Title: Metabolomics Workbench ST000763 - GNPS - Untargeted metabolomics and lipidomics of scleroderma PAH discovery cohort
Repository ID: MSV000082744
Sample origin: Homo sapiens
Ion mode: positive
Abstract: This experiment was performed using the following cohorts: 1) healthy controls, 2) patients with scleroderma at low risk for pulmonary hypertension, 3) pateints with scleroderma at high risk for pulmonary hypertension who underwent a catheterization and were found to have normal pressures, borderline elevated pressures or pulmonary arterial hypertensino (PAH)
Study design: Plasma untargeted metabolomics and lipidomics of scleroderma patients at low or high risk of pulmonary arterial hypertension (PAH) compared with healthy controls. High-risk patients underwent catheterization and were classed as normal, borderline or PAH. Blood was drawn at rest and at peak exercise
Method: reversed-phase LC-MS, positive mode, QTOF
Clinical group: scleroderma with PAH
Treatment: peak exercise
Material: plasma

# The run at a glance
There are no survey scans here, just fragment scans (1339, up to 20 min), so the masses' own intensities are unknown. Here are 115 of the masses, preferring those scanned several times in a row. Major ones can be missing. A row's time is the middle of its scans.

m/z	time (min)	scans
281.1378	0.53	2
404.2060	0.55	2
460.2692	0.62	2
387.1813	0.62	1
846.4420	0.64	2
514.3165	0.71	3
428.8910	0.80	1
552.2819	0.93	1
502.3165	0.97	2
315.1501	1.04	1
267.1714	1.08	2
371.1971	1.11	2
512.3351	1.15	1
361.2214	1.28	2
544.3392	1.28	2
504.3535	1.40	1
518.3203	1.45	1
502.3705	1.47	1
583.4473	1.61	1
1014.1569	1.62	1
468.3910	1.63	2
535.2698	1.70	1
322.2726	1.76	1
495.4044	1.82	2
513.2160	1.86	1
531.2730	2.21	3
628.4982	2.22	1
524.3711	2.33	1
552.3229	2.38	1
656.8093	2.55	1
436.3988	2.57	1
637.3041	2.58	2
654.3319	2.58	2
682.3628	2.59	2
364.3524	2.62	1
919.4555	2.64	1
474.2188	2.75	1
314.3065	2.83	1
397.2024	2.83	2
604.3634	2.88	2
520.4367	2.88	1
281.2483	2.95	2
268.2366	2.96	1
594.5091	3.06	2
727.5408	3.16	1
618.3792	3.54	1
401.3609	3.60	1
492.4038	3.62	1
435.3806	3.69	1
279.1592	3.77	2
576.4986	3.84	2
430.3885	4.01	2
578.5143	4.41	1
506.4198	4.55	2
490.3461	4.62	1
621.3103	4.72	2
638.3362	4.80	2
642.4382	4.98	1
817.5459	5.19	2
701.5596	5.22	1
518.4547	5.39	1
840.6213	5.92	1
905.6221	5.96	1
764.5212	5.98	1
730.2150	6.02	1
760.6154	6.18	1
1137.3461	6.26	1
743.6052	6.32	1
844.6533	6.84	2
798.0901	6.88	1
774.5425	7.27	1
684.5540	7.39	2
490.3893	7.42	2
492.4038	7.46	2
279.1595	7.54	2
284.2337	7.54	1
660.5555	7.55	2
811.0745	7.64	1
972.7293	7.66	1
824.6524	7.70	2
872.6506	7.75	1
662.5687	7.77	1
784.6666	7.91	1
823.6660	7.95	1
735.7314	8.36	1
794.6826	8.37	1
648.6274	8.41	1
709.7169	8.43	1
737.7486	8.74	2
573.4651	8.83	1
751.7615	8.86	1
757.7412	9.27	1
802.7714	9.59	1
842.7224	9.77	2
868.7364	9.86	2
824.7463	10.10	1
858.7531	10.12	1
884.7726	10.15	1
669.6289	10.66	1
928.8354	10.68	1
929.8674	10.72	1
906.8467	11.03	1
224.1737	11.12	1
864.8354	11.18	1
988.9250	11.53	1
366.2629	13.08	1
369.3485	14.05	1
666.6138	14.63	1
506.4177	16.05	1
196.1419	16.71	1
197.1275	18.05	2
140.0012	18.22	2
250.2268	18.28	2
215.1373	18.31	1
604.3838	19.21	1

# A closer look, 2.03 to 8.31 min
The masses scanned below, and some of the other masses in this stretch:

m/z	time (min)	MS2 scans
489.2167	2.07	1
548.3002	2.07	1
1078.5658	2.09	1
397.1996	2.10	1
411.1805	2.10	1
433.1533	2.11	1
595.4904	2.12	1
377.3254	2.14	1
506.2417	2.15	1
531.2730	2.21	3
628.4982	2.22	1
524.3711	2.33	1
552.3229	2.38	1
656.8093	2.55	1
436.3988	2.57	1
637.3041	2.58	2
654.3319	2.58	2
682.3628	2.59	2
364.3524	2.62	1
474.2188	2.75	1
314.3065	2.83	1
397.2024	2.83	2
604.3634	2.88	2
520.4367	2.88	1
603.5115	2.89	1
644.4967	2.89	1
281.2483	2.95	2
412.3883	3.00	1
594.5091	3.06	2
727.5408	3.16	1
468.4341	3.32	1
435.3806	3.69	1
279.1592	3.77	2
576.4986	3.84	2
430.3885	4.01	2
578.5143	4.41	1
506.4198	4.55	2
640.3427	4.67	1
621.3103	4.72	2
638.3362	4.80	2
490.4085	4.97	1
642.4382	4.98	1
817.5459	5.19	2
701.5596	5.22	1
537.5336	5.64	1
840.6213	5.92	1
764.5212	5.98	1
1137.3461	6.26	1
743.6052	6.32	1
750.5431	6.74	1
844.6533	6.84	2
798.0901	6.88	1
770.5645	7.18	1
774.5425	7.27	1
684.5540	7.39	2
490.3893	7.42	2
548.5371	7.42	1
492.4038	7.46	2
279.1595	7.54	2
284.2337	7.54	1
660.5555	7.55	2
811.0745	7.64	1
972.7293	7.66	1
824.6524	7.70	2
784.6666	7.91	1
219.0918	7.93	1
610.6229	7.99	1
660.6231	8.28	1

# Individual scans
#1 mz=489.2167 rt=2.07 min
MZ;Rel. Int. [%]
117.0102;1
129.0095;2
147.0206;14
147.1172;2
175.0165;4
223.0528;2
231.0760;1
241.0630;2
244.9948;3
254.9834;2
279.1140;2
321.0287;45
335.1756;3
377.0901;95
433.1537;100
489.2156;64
Ion formula probably C23H39O7P2+. This ion alone may not settle the call. Estimated probability 0.66.
Assigned peaks: 147.0206 C5H8O3P+; 321.0287 C11H15O7P2+; 433.1537 C19H31O7P2+ (C4H8 lost); 489.2156 C23H39O7P2+ (precursor)

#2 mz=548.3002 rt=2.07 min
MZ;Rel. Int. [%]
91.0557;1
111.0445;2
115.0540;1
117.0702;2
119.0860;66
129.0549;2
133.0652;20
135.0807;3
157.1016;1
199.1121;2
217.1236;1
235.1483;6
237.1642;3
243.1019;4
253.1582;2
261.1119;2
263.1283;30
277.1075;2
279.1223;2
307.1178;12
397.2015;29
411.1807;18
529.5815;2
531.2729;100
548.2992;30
Ion C33H42NO6+, likely [M+NH4]+ of C33H38O6; structure open. Estimated probability 0.90.
Assigned peaks: 119.0860 C9H11+; 133.0652 C9H9O+; 235.1483 C18H19+; 243.1019 C15H15O3+; 263.1283 C15H19O4+; 307.1178 C16H19O6+; 397.2015 C24H29O5+; 411.1807 C24H27O6+; 548.2992 C33H42NO6+ (precursor)

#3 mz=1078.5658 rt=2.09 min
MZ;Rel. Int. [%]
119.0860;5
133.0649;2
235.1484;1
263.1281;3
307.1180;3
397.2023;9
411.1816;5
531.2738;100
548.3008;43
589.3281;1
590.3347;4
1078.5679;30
Appears at about the same time as scan 2, and the two masses fit one molecule, C33H38O6, as [M+NH4]+ there and [2M+NH4]+ here. That would make the ion C66H80NO12+.

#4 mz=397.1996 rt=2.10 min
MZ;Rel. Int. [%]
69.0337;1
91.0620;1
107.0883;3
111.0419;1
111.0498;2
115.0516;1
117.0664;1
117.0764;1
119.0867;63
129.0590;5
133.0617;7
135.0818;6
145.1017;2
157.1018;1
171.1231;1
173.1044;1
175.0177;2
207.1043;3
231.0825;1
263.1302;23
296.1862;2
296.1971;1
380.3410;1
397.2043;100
Composition C24H29O5+; not identified further. Estimated probability 0.94.
Assigned peaks: 119.0867 C9H11+; 135.0818 C9H11O+; 263.1302 C15H19O4+; 397.2043 C24H29O5+ (precursor)
Chance of each structure for C24H30O6 [M+H-H2O]+: Dimethyldibenzylidene sorbitol, Cc1ccc(C2OC3COC(c4ccc(C)c(C)c4)OC3C(C(O)CO)O2)cc1C: 21%; Cc1ccc(C)c(C2OC3COC(c4cc(C)ccc4C)OC3C(C(O)CO)O2)c1: 4%; something else: 75%

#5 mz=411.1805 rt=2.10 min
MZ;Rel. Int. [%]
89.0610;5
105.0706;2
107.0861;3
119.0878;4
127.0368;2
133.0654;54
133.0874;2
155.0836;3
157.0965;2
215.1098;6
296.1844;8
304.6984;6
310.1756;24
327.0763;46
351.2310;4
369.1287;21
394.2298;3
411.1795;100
Small ions: 107.0861 C8H11+, 89.0610 C4H9O2+.

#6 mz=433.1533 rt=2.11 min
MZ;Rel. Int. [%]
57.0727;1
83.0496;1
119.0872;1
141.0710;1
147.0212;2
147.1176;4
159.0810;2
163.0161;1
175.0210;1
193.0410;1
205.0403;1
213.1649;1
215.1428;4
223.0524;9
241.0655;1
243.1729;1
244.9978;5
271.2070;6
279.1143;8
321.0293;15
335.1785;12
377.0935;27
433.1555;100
Ion formula probably C24H27NaO4P+. This ion alone may not settle the call. Estimated probability 0.62.
Assigned peaks: 147.1176 C11H15+; 159.0810 C11H11O+; 244.9978 C10H7NaO4P+; 321.0293 C16H11NaO4P+; 377.0935 C20H19NaO4P+ (C4H8 lost); 433.1555 C24H27NaO4P+ (precursor)

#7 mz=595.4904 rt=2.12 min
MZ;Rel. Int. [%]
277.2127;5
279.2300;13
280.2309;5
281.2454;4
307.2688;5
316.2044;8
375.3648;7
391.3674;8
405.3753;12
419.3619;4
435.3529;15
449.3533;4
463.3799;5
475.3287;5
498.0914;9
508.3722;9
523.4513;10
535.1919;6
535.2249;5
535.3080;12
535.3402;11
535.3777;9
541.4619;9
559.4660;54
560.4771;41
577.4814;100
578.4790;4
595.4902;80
Ion formula probably C36H67O6+. This scan alone may not settle the call.

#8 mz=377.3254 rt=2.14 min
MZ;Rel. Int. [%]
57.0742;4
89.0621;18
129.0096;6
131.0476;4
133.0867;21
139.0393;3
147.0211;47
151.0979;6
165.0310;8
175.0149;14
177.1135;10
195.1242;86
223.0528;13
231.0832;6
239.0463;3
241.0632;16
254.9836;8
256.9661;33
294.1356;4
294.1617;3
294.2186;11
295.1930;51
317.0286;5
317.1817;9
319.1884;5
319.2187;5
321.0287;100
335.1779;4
Ion formula probably C21H45O5+.

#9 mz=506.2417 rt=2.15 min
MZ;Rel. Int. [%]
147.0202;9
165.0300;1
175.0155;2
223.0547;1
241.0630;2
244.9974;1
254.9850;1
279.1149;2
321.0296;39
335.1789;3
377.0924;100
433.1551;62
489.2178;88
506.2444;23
Ion C23H42NO7P2+, likely [M+NH4]+ of C23H38O7P2; structure open. Estimated probability 0.81.
Assigned peaks: 321.0296 C11H15O7P2+; 377.0924 C15H23O7P2+; 433.1551 C19H31O7P2+ (C4H11N lost); 489.2178 C23H39O7P2+ (NH3 lost); 506.2444 C23H42NO7P2+ (precursor)
Chance of each structure for C23H38O7P2 [M+NH4]+: CC(C)(C)c1cc(C(C)(C)C)c(OP2OCC3(CO2)COP(=O)(O)OC3)c(C(C)(C)C)c1 (in silico): 18%; something else: 82%

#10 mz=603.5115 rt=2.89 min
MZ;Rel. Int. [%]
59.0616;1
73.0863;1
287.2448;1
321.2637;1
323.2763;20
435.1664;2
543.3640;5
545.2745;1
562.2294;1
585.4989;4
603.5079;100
Tentative formulas, best first: C37H67N2O4+ 0.23. Small ions: 59.0616 C2H7N2+.

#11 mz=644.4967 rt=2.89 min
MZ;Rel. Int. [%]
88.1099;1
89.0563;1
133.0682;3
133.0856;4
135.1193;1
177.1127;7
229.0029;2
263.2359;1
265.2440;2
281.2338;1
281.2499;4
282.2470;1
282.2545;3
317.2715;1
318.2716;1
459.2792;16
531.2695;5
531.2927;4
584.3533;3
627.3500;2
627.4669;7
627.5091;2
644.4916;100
Tentative formulas, best first: C36H71NO6P+ 0.23.

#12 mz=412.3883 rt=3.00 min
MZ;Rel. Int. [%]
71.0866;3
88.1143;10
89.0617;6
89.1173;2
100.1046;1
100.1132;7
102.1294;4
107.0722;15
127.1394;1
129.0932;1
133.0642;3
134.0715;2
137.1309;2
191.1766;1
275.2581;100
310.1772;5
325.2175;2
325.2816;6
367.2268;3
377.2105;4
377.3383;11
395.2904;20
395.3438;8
Tentative formulas, best first: C24H50N3O2+ 0.10. Small ions: 100.1132 C6H14N+.

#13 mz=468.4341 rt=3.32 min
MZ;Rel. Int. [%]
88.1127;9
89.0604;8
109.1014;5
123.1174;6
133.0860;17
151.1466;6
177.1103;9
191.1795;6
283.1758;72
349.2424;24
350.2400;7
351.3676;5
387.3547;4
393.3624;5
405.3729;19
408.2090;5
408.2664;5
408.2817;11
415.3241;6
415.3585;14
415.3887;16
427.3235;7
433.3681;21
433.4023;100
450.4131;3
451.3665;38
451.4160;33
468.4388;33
Small ions: 123.1174 C9H15+, 109.1014 C8H13+, 89.0604 C4H9O2+, 88.1127 C5H14N+.

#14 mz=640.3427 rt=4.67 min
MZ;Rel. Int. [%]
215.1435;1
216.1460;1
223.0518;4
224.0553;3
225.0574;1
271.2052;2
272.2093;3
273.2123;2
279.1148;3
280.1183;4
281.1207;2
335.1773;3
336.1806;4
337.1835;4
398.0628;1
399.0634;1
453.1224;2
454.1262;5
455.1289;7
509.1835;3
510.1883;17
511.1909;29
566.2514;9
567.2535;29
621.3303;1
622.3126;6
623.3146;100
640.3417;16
Level 4: C30H55N3O6S2 | [M+Na]+.
Assigned peaks: 455.1289 C18H28N2NaO6S2+; 511.1909 C22H36N2NaO6S2+; 567.2535 C26H44N2NaO6S2+ (C4H11N lost); 623.3146 C30H52N2NaO6S2+ (NH3 lost); 640.3417 C30H55N3NaO6S2+ (precursor)

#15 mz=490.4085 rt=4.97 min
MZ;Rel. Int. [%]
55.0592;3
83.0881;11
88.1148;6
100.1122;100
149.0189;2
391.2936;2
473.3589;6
Tentative formulas, best first: C27H56NO6+ 0.28. Small ions: 100.1122 C6H14N+.

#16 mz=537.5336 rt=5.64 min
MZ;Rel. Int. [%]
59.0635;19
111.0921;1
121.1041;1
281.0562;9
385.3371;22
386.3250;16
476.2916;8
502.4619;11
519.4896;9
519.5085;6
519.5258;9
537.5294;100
Mass differences fit H2O to 519.5258. Small ions: 111.0921 C6H11N2+.

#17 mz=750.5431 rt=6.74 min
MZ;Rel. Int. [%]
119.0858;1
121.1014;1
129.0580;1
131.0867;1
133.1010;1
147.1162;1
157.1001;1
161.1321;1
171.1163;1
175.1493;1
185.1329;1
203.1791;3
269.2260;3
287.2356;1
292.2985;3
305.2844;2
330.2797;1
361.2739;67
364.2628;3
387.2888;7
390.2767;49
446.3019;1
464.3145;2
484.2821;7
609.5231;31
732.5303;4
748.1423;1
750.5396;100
Level 3: C43H76NO7P | [M+H]+ | PE O-38:6 or isomer. Sum composition; the individual chains are not resolved.
Assigned peaks: 175.1493 C13H19+; 185.1329 C14H17+; 203.1791 C15H23+; 269.2260 C20H29+; 305.2844 C21H37O+; 330.2797 C22H36NO+; 361.2739 C23H37O3+; 387.2888 C25H39O3+; 390.2767 C20H41NO4P+; 464.3145 C23H47NO6P+; 484.2821 C25H43NO6P+; 750.5396 C43H77NO7P+ (precursor)

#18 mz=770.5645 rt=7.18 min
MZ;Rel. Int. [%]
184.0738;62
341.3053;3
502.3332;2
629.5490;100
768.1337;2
Composition C43H81NO8P+; not identified further. This scan alone may not settle the call.

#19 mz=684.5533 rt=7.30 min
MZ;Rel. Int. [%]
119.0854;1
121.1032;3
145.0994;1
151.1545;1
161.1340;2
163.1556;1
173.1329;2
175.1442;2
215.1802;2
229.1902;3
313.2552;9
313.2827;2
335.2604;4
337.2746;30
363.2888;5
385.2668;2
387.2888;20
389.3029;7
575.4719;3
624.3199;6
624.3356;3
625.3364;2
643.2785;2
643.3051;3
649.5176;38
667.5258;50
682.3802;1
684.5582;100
diacylglycerol; DG 18:2_22:5; C43H70O5; [M+NH4]+.
Assigned peaks: 173.1329 C13H17+; 313.2552 C22H33O+; 335.2604 C21H35O3+; 337.2746 C21H37O3+; 363.2888 C23H39O3+; 387.2888 C25H39O3+; 575.4719 C36H63O5+; 684.5582 C43H74NO5+ (precursor)

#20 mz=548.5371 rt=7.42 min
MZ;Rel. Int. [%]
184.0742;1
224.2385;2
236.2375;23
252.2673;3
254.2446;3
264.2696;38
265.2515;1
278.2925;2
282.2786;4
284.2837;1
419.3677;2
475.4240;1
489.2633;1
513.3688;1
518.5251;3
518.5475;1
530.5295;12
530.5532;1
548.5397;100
Composition C36H70NO2+; not identified further. Estimated probability 1.00.
Assigned peaks: 224.2385 C15H30N+; 236.2375 C16H30N+; 264.2696 C18H34N+; 282.2786 C18H36NO+; 530.5295 C36H68NO+ (H2O lost); 548.5397 C36H70NO2+ (precursor)

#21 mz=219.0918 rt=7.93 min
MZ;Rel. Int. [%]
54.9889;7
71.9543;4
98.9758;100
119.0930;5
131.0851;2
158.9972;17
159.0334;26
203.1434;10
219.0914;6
Likely metal adduct ion. Estimated probability 0.71.

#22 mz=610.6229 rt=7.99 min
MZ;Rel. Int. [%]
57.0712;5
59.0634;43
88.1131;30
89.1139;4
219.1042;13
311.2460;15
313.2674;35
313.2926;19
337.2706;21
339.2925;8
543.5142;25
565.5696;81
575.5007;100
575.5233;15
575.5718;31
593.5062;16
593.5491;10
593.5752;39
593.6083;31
Mass differences fit C2H7N to 565.5696. Small ions: 88.1131 C5H14N+.

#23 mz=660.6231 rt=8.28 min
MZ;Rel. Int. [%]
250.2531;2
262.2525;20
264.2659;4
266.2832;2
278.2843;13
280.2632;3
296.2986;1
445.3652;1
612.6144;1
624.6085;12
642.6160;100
Tentative formulas, best first: C38H82N3O5+ 0.11. Mass differences fit H2O to 642.6160.

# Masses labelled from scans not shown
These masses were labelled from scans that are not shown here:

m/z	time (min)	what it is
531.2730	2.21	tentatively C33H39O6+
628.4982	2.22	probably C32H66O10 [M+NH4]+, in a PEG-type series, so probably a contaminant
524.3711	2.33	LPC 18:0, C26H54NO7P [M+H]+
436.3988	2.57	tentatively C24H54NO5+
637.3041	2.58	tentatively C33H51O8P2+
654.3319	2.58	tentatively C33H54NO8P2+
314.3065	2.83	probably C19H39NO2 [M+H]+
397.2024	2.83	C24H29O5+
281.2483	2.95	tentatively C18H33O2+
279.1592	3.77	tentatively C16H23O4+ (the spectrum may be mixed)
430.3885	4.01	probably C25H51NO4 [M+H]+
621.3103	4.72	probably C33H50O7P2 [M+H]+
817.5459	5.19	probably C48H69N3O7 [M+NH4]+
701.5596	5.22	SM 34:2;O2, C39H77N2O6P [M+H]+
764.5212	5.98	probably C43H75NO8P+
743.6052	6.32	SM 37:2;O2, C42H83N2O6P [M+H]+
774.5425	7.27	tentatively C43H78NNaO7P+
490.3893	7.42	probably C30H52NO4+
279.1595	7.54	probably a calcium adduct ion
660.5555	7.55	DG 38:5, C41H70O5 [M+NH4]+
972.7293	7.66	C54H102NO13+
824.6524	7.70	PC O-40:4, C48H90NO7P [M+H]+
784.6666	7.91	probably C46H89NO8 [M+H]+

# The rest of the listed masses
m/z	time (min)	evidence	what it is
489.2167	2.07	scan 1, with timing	probably [M+H]+ of the molecule that gives 506.2417 (C23H38O7P2)
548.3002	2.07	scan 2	probably C33H38O6 [M+NH4]+
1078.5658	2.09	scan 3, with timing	probably [2M+NH4]+ of the molecule that gives 548.3002 (C33H38O6)
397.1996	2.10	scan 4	C24H29O5+
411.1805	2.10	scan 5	unassigned
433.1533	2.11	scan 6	tentatively C24H27NaO4P+
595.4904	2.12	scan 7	tentatively C36H67O6+
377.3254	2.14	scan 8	tentatively C21H45O5+
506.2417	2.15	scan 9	probably C23H38O7P2 [M+NH4]+
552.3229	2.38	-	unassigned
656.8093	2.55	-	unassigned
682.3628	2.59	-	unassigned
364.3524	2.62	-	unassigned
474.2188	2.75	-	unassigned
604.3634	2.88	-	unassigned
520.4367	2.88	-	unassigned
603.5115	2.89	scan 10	unassigned
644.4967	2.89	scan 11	unassigned
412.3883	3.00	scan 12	unassigned
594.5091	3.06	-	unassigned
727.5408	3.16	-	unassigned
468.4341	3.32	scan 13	unassigned
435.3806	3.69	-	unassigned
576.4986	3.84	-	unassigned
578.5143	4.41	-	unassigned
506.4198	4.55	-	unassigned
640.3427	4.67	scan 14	probably C30H55N3O6S2 [M+Na]+
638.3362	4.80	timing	probably [M+NH4]+ of the molecule that gives 621.3103 (C33H50O7P2)
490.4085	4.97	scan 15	unassigned
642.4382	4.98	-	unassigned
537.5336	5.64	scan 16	unassigned
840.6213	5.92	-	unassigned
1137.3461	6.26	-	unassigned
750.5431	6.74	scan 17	tentatively PE O-38:6 or an isomer, C43H76NO7P [M+H]+
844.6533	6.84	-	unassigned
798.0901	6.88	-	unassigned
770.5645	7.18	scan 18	probably C43H81NO8P+
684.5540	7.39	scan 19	DG 18:2_22:5, C43H70O5 [M+NH4]+
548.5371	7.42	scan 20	C36H70NO2+
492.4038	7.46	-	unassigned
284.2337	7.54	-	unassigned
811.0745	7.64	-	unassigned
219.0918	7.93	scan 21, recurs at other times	probably a metal adduct ion (perhaps background, or a peak's tail)
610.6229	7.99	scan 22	unassigned
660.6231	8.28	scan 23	unassigned

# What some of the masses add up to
- At 2.07 min, 2 masses probably come from one molecule, C33H38O6: 548.3002 [M+NH4]+ and 1078.5658 [2M+NH4]+.
- At 2.15 min, 2 masses probably come from one molecule, C23H38O7P2: 506.2417 [M+NH4]+ and 489.2167 [M+H]+.
- At 4.72 min, 2 masses probably come from one molecule, C33H50O7P2: 621.3103 [M+H]+ and 638.3362 [M+NH4]+.